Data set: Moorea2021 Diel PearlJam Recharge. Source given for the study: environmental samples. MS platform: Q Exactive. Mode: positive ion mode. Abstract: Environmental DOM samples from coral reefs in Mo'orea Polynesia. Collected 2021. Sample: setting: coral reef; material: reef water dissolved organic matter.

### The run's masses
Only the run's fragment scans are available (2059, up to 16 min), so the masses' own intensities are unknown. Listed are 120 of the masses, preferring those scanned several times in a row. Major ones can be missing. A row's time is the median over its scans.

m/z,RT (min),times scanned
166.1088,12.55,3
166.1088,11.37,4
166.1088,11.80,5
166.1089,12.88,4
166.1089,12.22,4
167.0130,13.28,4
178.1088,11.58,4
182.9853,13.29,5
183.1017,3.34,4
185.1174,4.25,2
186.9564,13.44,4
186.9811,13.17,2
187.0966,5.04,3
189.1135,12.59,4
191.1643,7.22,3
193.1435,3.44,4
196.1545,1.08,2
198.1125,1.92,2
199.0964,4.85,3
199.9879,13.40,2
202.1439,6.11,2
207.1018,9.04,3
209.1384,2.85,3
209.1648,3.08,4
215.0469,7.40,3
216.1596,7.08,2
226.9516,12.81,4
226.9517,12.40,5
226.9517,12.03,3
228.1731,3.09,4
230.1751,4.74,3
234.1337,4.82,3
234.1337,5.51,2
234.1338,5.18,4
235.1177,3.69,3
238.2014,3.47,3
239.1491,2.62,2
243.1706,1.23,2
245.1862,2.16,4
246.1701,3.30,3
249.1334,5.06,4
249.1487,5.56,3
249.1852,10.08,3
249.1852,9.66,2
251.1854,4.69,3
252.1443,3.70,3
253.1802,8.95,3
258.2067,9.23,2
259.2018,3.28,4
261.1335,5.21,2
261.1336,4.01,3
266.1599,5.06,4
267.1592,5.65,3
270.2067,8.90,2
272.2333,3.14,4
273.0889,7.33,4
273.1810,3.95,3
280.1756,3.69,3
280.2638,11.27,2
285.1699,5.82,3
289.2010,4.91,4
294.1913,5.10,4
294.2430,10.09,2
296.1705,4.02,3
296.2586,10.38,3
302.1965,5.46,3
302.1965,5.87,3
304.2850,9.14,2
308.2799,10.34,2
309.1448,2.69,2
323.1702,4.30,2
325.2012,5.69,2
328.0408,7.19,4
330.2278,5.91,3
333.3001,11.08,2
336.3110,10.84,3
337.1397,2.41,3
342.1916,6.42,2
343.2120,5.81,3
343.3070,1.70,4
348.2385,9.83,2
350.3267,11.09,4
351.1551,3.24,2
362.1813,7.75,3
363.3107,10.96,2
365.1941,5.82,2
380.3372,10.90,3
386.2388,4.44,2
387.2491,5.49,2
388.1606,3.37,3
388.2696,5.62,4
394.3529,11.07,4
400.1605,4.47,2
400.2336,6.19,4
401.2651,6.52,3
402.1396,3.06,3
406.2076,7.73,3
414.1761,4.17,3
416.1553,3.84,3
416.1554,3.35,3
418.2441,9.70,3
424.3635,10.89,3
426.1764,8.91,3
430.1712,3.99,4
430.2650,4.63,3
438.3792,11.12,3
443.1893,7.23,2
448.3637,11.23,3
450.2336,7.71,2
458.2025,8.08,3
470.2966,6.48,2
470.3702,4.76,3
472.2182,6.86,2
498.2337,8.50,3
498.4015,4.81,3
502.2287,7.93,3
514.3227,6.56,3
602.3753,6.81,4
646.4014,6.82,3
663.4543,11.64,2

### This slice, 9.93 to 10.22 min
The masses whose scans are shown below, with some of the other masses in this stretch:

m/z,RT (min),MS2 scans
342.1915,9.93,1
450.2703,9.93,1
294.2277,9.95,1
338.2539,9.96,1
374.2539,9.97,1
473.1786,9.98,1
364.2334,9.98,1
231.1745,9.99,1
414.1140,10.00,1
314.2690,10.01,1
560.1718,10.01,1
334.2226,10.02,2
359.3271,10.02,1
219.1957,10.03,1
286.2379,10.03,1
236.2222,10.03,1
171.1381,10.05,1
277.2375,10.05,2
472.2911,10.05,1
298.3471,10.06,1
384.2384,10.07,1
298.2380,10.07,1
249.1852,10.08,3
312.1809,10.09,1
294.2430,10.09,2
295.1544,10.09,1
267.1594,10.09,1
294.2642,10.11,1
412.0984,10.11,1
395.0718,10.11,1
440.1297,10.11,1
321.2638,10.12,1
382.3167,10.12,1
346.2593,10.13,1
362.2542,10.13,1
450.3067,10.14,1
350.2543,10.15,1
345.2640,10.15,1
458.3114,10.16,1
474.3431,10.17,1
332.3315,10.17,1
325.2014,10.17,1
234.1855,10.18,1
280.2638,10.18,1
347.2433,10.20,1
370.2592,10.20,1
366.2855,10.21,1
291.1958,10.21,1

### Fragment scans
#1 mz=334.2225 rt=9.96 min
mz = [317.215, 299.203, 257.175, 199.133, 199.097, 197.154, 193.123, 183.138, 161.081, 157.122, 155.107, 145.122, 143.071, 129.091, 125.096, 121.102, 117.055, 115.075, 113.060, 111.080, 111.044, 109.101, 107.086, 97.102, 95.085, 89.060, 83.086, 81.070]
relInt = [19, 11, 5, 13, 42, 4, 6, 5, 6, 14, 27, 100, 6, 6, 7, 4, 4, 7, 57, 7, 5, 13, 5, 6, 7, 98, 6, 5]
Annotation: C16H32NO6+; most likely C16H28O6 as [M+NH4]+. No structure assigned.
Annotated peaks:
- m/z 257.175 C14H25O4+ (C2H7NO2 lost)
- m/z 199.133 C11H19O3+
- m/z 197.154 C12H21O2+
- m/z 183.138 C11H19O2+
- m/z 161.081 C7H13O4+
- m/z 157.122 C9H17O2+
- m/z 155.107 C9H15O2+
- m/z 145.122 C8H17O2+
- m/z 143.071 C7H11O3+
- m/z 129.091 C7H13O2+
- m/z 125.096 C8H13O+
- m/z 121.102 C9H13+
- m/z 115.075 C6H11O2+
- m/z 113.060 C6H9O2+
- m/z 111.080 C7H11O+
- m/z 111.044 C6H7O2+
- m/z 109.101 C8H13+
- m/z 107.086 C8H11+
- m/z 97.102 C7H13+
- m/z 95.085 C7H11+
- m/z 89.060 C4H9O2+
- m/z 83.086 C6H11+
- m/z 81.070 C6H9+

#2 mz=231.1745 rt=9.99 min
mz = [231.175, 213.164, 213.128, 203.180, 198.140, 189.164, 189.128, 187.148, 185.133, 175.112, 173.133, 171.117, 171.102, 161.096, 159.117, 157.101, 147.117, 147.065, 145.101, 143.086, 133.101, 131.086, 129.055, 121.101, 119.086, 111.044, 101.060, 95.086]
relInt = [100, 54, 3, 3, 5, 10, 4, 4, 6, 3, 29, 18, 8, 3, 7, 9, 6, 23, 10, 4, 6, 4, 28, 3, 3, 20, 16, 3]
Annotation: Ion formula probably C16H23O+.
Annotated peaks:
- m/z 231.175 C16H23O+ precursor
- m/z 213.164 C16H21+ (H2O lost)
- m/z 203.180 C15H23+ (CO lost)
- m/z 189.164 C14H21+ (C2H2O lost)
- m/z 189.128 C13H17O+ (C3H6 lost)
- m/z 187.148 C14H19+ (C2H4O lost)
- m/z 185.133 C14H17+ (C2H6O lost)
- m/z 175.112 C12H15O+ (C4H8 lost)
- m/z 173.133 C13H17+ (C3H6O lost)
- m/z 171.117 C13H15+ (C3H8O lost)
- m/z 161.096 C11H13O+ (C5H10 lost)
- m/z 159.117 C12H15+ (C4H8O lost)
- m/z 157.101 C12H13+ (C4H10O lost)
- m/z 147.117 C11H15+ (C5H8O lost)
- m/z 145.101 C11H13+ (C5H10O lost)
- m/z 143.086 C11H11+ (C5H12O lost)
- m/z 133.101 C10H13+ (C6H10O lost)
- m/z 131.086 C10H11+
- m/z 121.101 C9H13+
- m/z 119.086 C9H11+
- m/z 95.086 C7H11+

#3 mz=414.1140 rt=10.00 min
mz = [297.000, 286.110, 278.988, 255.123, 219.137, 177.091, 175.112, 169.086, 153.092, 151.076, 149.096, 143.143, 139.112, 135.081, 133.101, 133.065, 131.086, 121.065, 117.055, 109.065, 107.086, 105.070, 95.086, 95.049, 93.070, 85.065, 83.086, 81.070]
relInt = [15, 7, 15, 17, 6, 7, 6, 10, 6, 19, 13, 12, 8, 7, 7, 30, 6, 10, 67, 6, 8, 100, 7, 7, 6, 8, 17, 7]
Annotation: Low-mass fragments fit 153.092 C9H13O2+, 149.096 C10H13O+, 143.143 C9H19O+, 139.112 C9H15O+, 135.081 C9H11O+, 133.101 C10H13+, 131.086 C10H11+, 121.065 C8H9O+, 117.055 C5H9O3+, 109.065 C7H9O+, 107.086 C8H11+, 105.070 C8H9+, 95.086 C7H11+, 95.049 C6H7O+, 93.070 C7H9+, 85.065 C5H9O+, 83.086 C6H11+, 81.070 C6H9+. Tentative formulas, best first: C16H20N3O10+ 0.28. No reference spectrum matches.

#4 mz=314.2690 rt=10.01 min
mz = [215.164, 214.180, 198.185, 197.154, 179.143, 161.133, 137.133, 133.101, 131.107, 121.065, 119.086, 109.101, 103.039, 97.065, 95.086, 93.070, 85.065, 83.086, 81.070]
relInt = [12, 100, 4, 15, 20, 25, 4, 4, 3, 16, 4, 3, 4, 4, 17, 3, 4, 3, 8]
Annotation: The ion is C18H36NO3+.
Annotated peaks:
- m/z 215.164 C12H23O3+ (C6H13N lost)
- m/z 214.180 C12H24NO2+
- m/z 197.154 C12H21O2+
- m/z 161.133 C12H17+
- m/z 133.101 C10H13+
- m/z 121.065 C8H9O+
- m/z 119.086 C9H11+
- m/z 103.039 C4H7O3+
- m/z 95.086 C7H11+
- m/z 81.070 C6H9+

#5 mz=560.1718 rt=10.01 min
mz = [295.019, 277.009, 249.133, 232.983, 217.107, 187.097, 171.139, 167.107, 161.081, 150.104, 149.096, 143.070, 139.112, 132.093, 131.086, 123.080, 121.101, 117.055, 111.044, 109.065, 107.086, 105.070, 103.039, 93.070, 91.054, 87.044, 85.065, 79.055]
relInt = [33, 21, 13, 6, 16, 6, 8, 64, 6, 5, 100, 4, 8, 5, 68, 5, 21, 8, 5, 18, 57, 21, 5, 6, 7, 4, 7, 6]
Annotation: Low-mass fragments fit 171.139 C10H19O2+, 149.096 C10H13O+, 139.112 C9H15O+, 131.086 C10H11+, 123.080 C8H11O+, 121.101 C9H13+, 117.055 C5H9O3+, 111.044 C6H7O2+, 109.065 C7H9O+, 107.086 C8H11+, 105.070 C8H9+, 93.070 C7H9+, 91.054 C7H7+, 85.065 C5H9O+, 79.055 C6H7+. Tentative formulas, best first: C22H30N3O14+ 0.12. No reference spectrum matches.

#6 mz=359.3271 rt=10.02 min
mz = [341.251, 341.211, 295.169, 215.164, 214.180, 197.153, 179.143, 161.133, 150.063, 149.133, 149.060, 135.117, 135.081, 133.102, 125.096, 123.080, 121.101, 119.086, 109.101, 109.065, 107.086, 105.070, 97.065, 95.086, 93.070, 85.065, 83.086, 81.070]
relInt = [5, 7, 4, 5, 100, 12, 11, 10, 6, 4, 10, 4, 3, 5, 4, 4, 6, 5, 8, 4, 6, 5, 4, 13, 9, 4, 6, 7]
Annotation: Ion formula probably C20H43N2O3+. This spectrum alone may not be enough to confirm it.
Annotated peaks:
- m/z 215.164 C12H23O3+
- m/z 214.180 C12H24NO2+
- m/z 197.153 C12H21O2+
- m/z 179.143 C12H19O+
- m/z 161.133 C12H17+
- m/z 133.102 C10H13+
- m/z 125.096 C8H13O+
- m/z 121.101 C9H13+
- m/z 119.086 C9H11+
- m/z 109.101 C8H13+
- m/z 107.086 C8H11+
- m/z 105.070 C8H9+
- m/z 95.086 C7H11+
- m/z 93.070 C7H9+
- m/z 83.086 C6H11+
- m/z 81.070 C6H9+

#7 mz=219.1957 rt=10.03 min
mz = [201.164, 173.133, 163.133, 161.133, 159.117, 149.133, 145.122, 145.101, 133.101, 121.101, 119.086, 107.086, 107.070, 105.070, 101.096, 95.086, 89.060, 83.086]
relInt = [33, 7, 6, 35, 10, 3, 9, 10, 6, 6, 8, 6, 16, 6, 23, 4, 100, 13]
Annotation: [M+H]+ of C12H26O3; a weak lead is 1-[2-(2-butoxyethoxy)ethoxy]butane, CCCCOCCOCCOCCCC or something close to it. Likely class: Organooxygen compounds.
Annotated peaks:
- m/z 163.133 C8H19O3+ (C4H8 lost)
- m/z 145.122 C8H17O2+ (C4H10O lost)
- m/z 121.101 C9H13+
- m/z 107.086 C8H11+
- m/z 107.070 C4H11O3+
- m/z 101.096 C6H13O+
- m/z 83.086 C6H11+

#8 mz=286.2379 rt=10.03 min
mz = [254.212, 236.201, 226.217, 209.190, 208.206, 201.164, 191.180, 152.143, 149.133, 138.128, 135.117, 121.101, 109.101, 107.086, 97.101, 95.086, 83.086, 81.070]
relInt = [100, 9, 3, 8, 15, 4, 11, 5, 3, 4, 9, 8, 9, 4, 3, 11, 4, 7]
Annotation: C16H32NO3+; most likely C16H31NO3 as [M+H]+. No structure assigned.
Annotated peaks:
- m/z 254.212 C15H28NO2+ (CH4O lost)
- m/z 236.201 C15H26NO+
- m/z 209.190 C14H25O+ (C2H7NO2 lost)
- m/z 208.206 C14H26N+ (C2H6O3 lost)
- m/z 191.180 C14H23+
- m/z 152.143 C10H18N+
- m/z 138.128 C9H16N+
- m/z 135.117 C10H15+
- m/z 121.101 C9H13+
- m/z 109.101 C8H13+
- m/z 95.086 C7H11+
- m/z 83.086 C6H11+
- m/z 81.070 C6H9+

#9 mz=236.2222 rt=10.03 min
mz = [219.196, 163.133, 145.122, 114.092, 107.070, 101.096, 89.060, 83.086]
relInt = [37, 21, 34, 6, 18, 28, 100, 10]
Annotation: Elutes with scan 7, and the two masses fit one molecule, C12H26O3, as [M+H]+ there and [M+NH4]+ here. [M+NH4]+ of C12H26O3, probably 1-[2-(2-butoxyethoxy)ethoxy]butane, CCCCOCCOCCOCCCC. Likely class: Organooxygen compounds.
Ranked candidates for C12H26O3 [M+NH4]+:
- 1-[2-(2-butoxyethoxy)ethoxy]butane, CCCCOCCOCCOCCCC (0.80)
- not listed (0.20)
Annotated peaks:
- m/z 219.196 C12H27O3+ (NH3 lost)
- m/z 163.133 C8H19O3+ (*OCCOCCOCCCC)
- m/z 107.070 C4H11O3+
- m/z 101.096 C6H13O+ (*CCOCCCC)
- m/z 83.086 C6H11+

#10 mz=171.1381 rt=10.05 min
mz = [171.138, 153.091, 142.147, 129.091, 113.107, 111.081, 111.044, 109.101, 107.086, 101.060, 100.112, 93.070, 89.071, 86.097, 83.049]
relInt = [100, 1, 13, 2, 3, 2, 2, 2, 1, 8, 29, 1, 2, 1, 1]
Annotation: C10H19O2+; most likely C10H18O2 as [M+H]+. No structure assigned.

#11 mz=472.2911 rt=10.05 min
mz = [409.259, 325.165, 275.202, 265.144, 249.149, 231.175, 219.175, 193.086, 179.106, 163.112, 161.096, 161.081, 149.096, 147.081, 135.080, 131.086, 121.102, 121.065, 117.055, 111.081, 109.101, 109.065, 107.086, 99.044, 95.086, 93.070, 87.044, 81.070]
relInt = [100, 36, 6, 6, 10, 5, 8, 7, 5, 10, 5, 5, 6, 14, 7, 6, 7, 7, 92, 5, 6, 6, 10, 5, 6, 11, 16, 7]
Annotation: C24H42NO8+; most likely C24H38O8 as [M+NH4]+. No structure assigned.
Annotated peaks:
- m/z 409.259 C23H37O6+ (CH5NO2 lost)
- m/z 325.165 C17H25O6+
- m/z 265.144 C15H21O4+
- m/z 249.149 C15H21O3+
- m/z 231.175 C16H23O+
- m/z 219.175 C15H23O+
- m/z 193.086 C11H13O3+
- m/z 179.106 C11H15O2+
- m/z 163.112 C11H15O+
- m/z 161.096 C11H13O+
- m/z 161.081 C7H13O4+
- m/z 149.096 C10H13O+
- m/z 147.081 C10H11O+
- m/z 135.080 C9H11O+
- m/z 131.086 C10H11+
- m/z 121.102 C9H13+
- m/z 121.065 C8H9O+
- m/z 117.055 C5H9O3+
- m/z 111.081 C7H11O+
- m/z 109.101 C8H13+
- m/z 109.065 C7H9O+
- m/z 107.086 C8H11+
- m/z 99.044 C5H7O2+
- m/z 95.086 C7H11+
- m/z 93.070 C7H9+
- m/z 87.044 C4H7O2+
- m/z 81.070 C6H9+

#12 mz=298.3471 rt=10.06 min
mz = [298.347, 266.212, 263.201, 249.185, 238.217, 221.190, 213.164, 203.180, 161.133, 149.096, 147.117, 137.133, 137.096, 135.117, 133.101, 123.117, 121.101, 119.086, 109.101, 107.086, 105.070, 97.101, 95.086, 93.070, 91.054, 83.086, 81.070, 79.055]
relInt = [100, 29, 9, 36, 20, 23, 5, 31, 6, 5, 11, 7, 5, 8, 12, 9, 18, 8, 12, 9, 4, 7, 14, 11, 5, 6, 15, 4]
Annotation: Low-mass fragments fit 97.101 C7H13+, 95.086 C7H11+, 93.070 C7H9+, 91.054 C7H7+, 83.086 C6H11+, 81.070 C6H9+, 79.055 C6H7+. No confident formula. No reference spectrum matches.

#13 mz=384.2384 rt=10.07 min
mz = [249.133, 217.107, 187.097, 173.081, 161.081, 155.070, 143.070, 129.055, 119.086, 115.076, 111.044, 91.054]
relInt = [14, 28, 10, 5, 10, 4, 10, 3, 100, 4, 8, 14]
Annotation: The ion is C20H34NO6+. Likely class: Benzene and substituted derivatives.
Annotated peaks:
- m/z 249.133 C11H21O6+
- m/z 217.107 C10H17O5+
- m/z 187.097 C9H15O4+
- m/z 173.081 C8H13O4+
- m/z 161.081 C7H13O4+
- m/z 143.070 C7H11O3+
- m/z 119.086 C9H11+
- m/z 115.076 C6H11O2+
- m/z 111.044 C6H7O2+
- m/z 91.054 C7H7+

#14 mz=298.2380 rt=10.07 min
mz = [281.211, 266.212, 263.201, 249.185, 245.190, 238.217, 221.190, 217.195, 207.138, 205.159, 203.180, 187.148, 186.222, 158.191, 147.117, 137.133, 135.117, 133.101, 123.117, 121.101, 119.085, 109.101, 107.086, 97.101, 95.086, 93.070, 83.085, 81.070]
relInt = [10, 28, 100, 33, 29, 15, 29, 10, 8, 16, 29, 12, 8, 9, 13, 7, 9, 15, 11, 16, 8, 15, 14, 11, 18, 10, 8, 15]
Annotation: The ion is C17H32NO3+.
Annotated peaks:
- m/z 281.211 C17H29O3+ (NH3 lost)
- m/z 266.212 C16H28NO2+ (CH4O lost)
- m/z 263.201 C17H27O2+ (H2O + NH3 lost)
- m/z 249.185 C16H25O2+
- m/z 245.190 C17H25O+ (2 H2O + NH3 lost)
- m/z 238.217 C15H28NO+ (C2H4O2 lost)
- m/z 221.190 C15H25O+ (C2H7NO2 lost)
- m/z 217.195 C16H25+
- m/z 205.159 C14H21O+
- m/z 203.180 C15H23+
- m/z 187.148 C14H19+
- m/z 186.222 C12H28N+
- m/z 158.191 C10H24N+
- m/z 147.117 C11H15+
- m/z 137.133 C10H17+
- m/z 135.117 C10H15+
- m/z 133.101 C10H13+
- m/z 123.117 C9H15+
- m/z 121.101 C9H13+
- m/z 119.085 C9H11+
- m/z 109.101 C8H13+
- m/z 107.086 C8H11+
- m/z 97.101 C7H13+
- m/z 95.086 C7H11+
- m/z 93.070 C7H9+
- m/z 83.085 C6H11+
- m/z 81.070 C6H9+

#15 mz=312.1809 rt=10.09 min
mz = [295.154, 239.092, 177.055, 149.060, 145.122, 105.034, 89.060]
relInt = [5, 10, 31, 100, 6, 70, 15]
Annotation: [M+NH4]+ of C16H22O5; best candidate, uncertain: 2-(2-butoxyethoxy)ethyl 2-oxo-2-phenylacetate, CCCCOCCOCCOC(=O)C(=O)c1ccccc1. Likely class: Benzene and substituted derivatives.
Ranked candidates for C16H22O5 [M+NH4]+:
- 2-(2-butoxyethoxy)ethyl 2-oxo-2-phenylacetate, CCCCOCCOCCOC(=O)C(=O)c1ccccc1 (0.65)
- not listed (0.35)
Annotated peaks:
- m/z 295.154 C16H23O5+ (NH3 lost)
- m/z 239.092 C12H15O5+ (C4H11N lost)
- m/z 149.060 C9H9O2+
- m/z 145.122 C8H17O2+
- m/z 105.034 C7H5O+
- m/z 89.060 C4H9O2+

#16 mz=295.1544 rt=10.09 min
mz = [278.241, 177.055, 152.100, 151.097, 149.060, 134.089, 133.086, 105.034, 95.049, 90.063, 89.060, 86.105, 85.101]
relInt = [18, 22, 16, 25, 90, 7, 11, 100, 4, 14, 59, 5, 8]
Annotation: Appears at about the same time as scan 15, and together they fit one molecule, C16H22O5, as [M+NH4]+ there and [M+H]+ here. [M+H]+ of C16H22O5; a weak lead is 2-(2-butoxyethoxy)ethyl 2-oxo-2-phenylacetate, CCCCOCCOCCOC(=O)C(=O)c1ccccc1 or something close to it.
Ranked candidates for C16H22O5 [M+H]+:
- 2-(2-butoxyethoxy)ethyl 2-oxo-2-phenylacetate, CCCCOCCOCCOC(=O)C(=O)c1ccccc1 (0.35)
- not listed (0.65)
Annotated peaks:
- m/z 177.055 C10H9O3+
- m/z 151.097 C6H15O4+
- m/z 149.060 C9H9O2+
- m/z 133.086 C6H13O3+
- m/z 105.034 C7H5O+
- m/z 89.060 C4H9O2+
- m/z 85.101 C6H13+

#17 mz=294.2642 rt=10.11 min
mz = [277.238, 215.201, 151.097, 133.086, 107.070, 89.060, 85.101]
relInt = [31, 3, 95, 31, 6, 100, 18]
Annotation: C15H36NO4+; most likely C15H32O4 as [M+NH4]+. No structure assigned. Likely class: Organooxygen compounds.
Ranked candidates for C15H32O4 [M+NH4]+:
- 2-[2-(2-nonoxyethoxy)ethoxy]ethanol, CCCCCCCCCOCCOCCOCCO (0.45)
- 2-[2-[2-(7-methyloctoxy)ethoxy]ethoxy]ethanol, CC(C)CCCCCCOCCOCCOCCO (0.04)
- not listed (0.51)
Annotated peaks:
- m/z 277.238 C15H33O4+ (NH3 lost)
- m/z 151.097 C6H15O4+
- m/z 107.070 C4H11O3+
- m/z 85.101 C6H13+

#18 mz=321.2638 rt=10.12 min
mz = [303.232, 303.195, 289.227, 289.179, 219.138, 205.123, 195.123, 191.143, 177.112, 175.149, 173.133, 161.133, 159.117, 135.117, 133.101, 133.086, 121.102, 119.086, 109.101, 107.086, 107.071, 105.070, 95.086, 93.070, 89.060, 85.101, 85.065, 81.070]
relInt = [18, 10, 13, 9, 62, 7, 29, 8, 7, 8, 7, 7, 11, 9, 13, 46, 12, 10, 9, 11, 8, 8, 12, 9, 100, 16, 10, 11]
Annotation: C17H37O5+; most likely C17H36O5 as [M+H]+. No structure assigned. Likely class: Organooxygen compounds.
Ranked candidates for C17H36O5 [M+H]+:
- 2-[2-[2-(2-nonoxyethoxy)ethoxy]ethoxy]ethanol, CCCCCCCCCOCCOCCOCCOCCO (0.19)
- not listed (0.81)
Annotated peaks:
- m/z 195.123 C8H19O5+
- m/z 175.149 C13H19+
- m/z 173.133 C13H17+
- m/z 161.133 C12H17+
- m/z 159.117 C12H15+
- m/z 135.117 C10H15+
- m/z 133.101 C10H13+
- m/z 121.102 C9H13+
- m/z 119.086 C9H11+
- m/z 109.101 C8H13+
- m/z 107.086 C8H11+
- m/z 107.071 C4H11O3+
- m/z 105.070 C8H9+
- m/z 95.086 C7H11+
- m/z 93.070 C7H9+
- m/z 85.101 C6H13+
- m/z 85.065 C5H9O+
- m/z 81.070 C6H9+

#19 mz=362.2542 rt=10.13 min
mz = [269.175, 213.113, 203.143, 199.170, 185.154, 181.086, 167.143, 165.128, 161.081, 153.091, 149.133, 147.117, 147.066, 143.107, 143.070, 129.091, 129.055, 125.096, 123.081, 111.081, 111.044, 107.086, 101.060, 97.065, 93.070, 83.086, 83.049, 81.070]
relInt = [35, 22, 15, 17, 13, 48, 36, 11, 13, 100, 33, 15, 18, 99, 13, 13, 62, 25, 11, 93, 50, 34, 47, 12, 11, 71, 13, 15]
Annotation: C18H36NO6+; most likely C18H32O6 as [M+NH4]+. No structure assigned.
Annotated peaks:
- m/z 269.175 C15H25O4+
- m/z 199.170 C12H23O2+
- m/z 185.154 C11H21O2+
- m/z 181.086 C10H13O3+
- m/z 167.143 C11H19O+
- m/z 165.128 C11H17O+
- m/z 161.081 C7H13O4+
- m/z 153.091 C9H13O2+
- m/z 149.133 C11H17+
- m/z 147.117 C11H15+
- m/z 147.066 C6H11O4+
- m/z 143.107 C8H15O2+
- m/z 143.070 C7H11O3+
- m/z 129.091 C7H13O2+
- m/z 129.055 C6H9O3+
- m/z 125.096 C8H13O+
- m/z 123.081 C8H11O+
- m/z 111.081 C7H11O+
- m/z 111.044 C6H7O2+
- m/z 107.086 C8H11+
- m/z 101.060 C5H9O2+
- m/z 97.065 C6H9O+
- m/z 93.070 C7H9+
- m/z 83.086 C6H11+
- m/z 83.049 C5H7O+
- m/z 81.070 C6H9+

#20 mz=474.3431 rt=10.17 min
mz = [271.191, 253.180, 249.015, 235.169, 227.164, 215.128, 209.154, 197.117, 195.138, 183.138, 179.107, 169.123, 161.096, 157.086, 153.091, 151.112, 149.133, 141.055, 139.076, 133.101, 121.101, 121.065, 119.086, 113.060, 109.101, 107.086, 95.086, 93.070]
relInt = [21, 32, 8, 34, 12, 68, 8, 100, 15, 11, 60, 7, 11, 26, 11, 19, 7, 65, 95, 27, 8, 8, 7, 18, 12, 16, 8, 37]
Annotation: Tentative formulas, best first: C25H48NO7+ 0.85. If C25H48NO7+: assigned product ions: 271.191 C15H27O4+, 253.180 C15H25O3+, 235.169 C15H23O2+, 227.164 C13H23O3+, 215.128 C11H19O4+, 209.154 C13H21O2+, 197.117 C11H17O3+, 195.138 C12H19O2+, 183.138 C11H19O2+, 179.107 C11H15O2+, 169.123 C10H17O2+, 161.096 C11H13O+, 157.086 C8H13O3+, 153.091 C9H13O2+, 151.112 C10H15O+, 149.133 C11H17+, 141.055 C7H9O3+, 139.076 C8H11O2+, 133.101 C10H13+, 121.101 C9H13+, 121.065 C8H9O+, 119.086 C9H11+, 113.060 C6H9O2+, 109.101 C8H13+, 107.086 C8H11+, 95.086 C7H11+, 93.070 C7H9+. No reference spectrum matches.

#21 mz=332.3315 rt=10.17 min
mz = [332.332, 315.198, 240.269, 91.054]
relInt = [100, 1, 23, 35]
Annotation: The ion is C23H42N+. Likely class: Benzene and substituted derivatives.
Annotated peaks:
- m/z 332.332 C23H42N+ precursor
- m/z 240.269 C16H34N+ (C7H8 lost)
- m/z 91.054 C7H7+

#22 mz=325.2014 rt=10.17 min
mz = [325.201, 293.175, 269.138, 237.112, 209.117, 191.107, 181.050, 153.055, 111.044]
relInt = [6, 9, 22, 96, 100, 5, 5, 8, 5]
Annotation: Ion formula probably C18H29O5+.
Annotated peaks:
- m/z 325.201 C18H29O5+ precursor
- m/z 293.175 C17H25O4+ (CH4O lost)
- m/z 269.138 C14H21O5+ (C4H8 lost)
- m/z 237.112 C13H17O4+ (C5H12O lost)
- m/z 209.117 C12H17O3+
- m/z 191.107 C12H15O2+
- m/z 181.050 C9H9O4+
- m/z 153.055 C8H9O3+
- m/z 111.044 C6H7O2+

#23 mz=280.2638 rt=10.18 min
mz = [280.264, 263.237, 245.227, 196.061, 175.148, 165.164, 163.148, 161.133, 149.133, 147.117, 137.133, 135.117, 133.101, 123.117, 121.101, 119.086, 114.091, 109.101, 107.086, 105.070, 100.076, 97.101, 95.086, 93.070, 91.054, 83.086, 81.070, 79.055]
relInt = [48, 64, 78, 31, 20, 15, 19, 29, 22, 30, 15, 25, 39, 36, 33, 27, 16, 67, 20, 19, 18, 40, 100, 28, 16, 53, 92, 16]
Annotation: The ion is C18H34NO+.
Annotated peaks:
- m/z 280.264 C18H34NO+ precursor
- m/z 263.237 C18H31O+ (NH3 lost)
- m/z 245.227 C18H29+ (H2O + NH3 lost)
- m/z 165.164 C12H21+
- m/z 163.148 C12H19+
- m/z 149.133 C11H17+
- m/z 147.117 C11H15+
- m/z 137.133 C10H17+
- m/z 135.117 C10H15+
- m/z 133.101 C10H13+
- m/z 123.117 C9H15+
- m/z 121.101 C9H13+
- m/z 119.086 C9H11+
- m/z 114.091 C6H12NO+
- m/z 109.101 C8H13+
- m/z 107.086 C8H11+
- m/z 105.070 C8H9+
- m/z 100.076 C5H10NO+
- m/z 97.101 C7H13+
- m/z 95.086 C7H11+
- m/z 93.070 C7H9+
- m/z 91.054 C7H7+
- m/z 83.086 C6H11+
- m/z 81.070 C6H9+
- m/z 79.055 C6H7+

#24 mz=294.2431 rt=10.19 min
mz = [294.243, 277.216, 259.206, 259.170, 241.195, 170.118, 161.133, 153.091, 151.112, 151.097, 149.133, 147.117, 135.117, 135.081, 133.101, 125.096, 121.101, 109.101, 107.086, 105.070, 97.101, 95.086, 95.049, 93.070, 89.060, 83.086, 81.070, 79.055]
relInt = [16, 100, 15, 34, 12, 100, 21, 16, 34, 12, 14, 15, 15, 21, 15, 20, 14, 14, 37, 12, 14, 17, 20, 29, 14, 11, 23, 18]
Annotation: The ion is C18H32NO2+.
Annotated peaks:
- m/z 294.243 C18H32NO2+ precursor
- m/z 277.216 C18H29O2+ (NH3 lost)
- m/z 259.206 C18H27O+ (H2O + NH3 lost)
- m/z 241.195 C18H25+ (2 H2O + NH3 lost)
- m/z 170.118 C9H16NO2+
- m/z 161.133 C12H17+
- m/z 153.091 C9H13O2+
- m/z 151.112 C10H15O+
- m/z 149.133 C11H17+
- m/z 147.117 C11H15+
- m/z 135.117 C10H15+
- m/z 135.081 C9H11O+
- m/z 133.101 C10H13+
- m/z 125.096 C8H13O+
- m/z 121.101 C9H13+
- m/z 109.101 C8H13+
- m/z 107.086 C8H11+
- m/z 105.070 C8H9+
- m/z 97.101 C7H13+
- m/z 95.086 C7H11+
- m/z 95.049 C6H7O+
- m/z 93.070 C7H9+
- m/z 83.086 C6H11+
- m/z 81.070 C6H9+
- m/z 79.055 C6H7+

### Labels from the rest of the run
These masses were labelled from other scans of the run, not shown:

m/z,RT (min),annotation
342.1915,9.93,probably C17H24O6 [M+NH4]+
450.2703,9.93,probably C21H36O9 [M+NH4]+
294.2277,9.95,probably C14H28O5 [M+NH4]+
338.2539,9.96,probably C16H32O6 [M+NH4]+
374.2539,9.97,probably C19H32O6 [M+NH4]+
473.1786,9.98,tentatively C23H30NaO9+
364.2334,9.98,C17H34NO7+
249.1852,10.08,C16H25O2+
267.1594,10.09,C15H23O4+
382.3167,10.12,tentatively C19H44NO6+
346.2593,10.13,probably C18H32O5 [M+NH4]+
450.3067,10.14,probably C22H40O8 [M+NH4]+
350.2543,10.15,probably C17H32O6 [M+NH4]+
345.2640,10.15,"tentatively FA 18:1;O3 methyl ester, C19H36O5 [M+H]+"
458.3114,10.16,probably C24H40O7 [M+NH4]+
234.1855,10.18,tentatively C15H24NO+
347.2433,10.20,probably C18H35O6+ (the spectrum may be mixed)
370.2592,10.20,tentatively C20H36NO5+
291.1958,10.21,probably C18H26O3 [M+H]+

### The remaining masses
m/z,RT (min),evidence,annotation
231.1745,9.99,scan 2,tentatively C16H23O+
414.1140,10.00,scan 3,unlabelled
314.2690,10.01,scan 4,C18H36NO3+
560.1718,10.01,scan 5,unlabelled
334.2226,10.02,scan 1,probably C16H28O6 [M+NH4]+
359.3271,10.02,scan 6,tentatively C20H43N2O3+
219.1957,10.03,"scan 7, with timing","probably [M+H]+ of the molecule that gives 236.2222 (likely 1-[2-(2-butoxyethoxy)ethoxy]butane), usually a lab contaminant"
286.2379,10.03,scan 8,probably C16H31NO3 [M+H]+
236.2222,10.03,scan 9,"likely 1-[2-(2-butoxyethoxy)ethoxy]butane, C12H26O3 [M+NH4]+, usually a lab contaminant"
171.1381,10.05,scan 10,probably C10H18O2 [M+H]+
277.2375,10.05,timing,probably [M+H]+ of the molecule that gives 294.2642 (C15H32O4)
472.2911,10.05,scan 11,probably C24H38O8 [M+NH4]+
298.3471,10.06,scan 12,unlabelled
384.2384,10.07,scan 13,C20H34NO6+
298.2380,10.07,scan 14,C17H32NO3+
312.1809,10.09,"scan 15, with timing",probably [M+NH4]+ of the molecule that gives 295.1544 (C16H22O5)
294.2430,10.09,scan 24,C18H32NO2+
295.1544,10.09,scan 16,"tentatively 2-(2-butoxyethoxy)ethyl 2-oxo-2-phenylacetate or an isomer, C16H22O5 [M+H]+"
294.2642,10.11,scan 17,probably C15H32O4 [M+NH4]+
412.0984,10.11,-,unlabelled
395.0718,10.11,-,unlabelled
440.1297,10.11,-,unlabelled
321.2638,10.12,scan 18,probably C17H36O5 [M+H]+
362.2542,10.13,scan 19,probably C18H32O6 [M+NH4]+
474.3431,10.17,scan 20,unlabelled
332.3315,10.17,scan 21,C23H42N+
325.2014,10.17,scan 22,tentatively C18H29O5+
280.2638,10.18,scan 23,C18H34NO+
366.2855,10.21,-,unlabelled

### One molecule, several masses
- At 10.03 min, 2 masses probably come from one molecule, likely 1-[2-(2-butoxyethoxy)ethoxy]butane (C12H26O3), usually a lab contaminant: 236.2222 [M+NH4]+ and 219.1957 [M+H]+.
- At 10.09 min, 2 masses probably come from one molecule, tentatively 2-(2-butoxyethoxy)ethyl 2-oxo-2-phenylacetate or an isomer (C16H22O5): 295.1544 [M+H]+ and 312.1809 [M+NH4]+.
- At 10.11 min, 2 masses probably come from one molecule, C15H32O4: 294.2642 [M+NH4]+ and 277.2375 [M+H]+.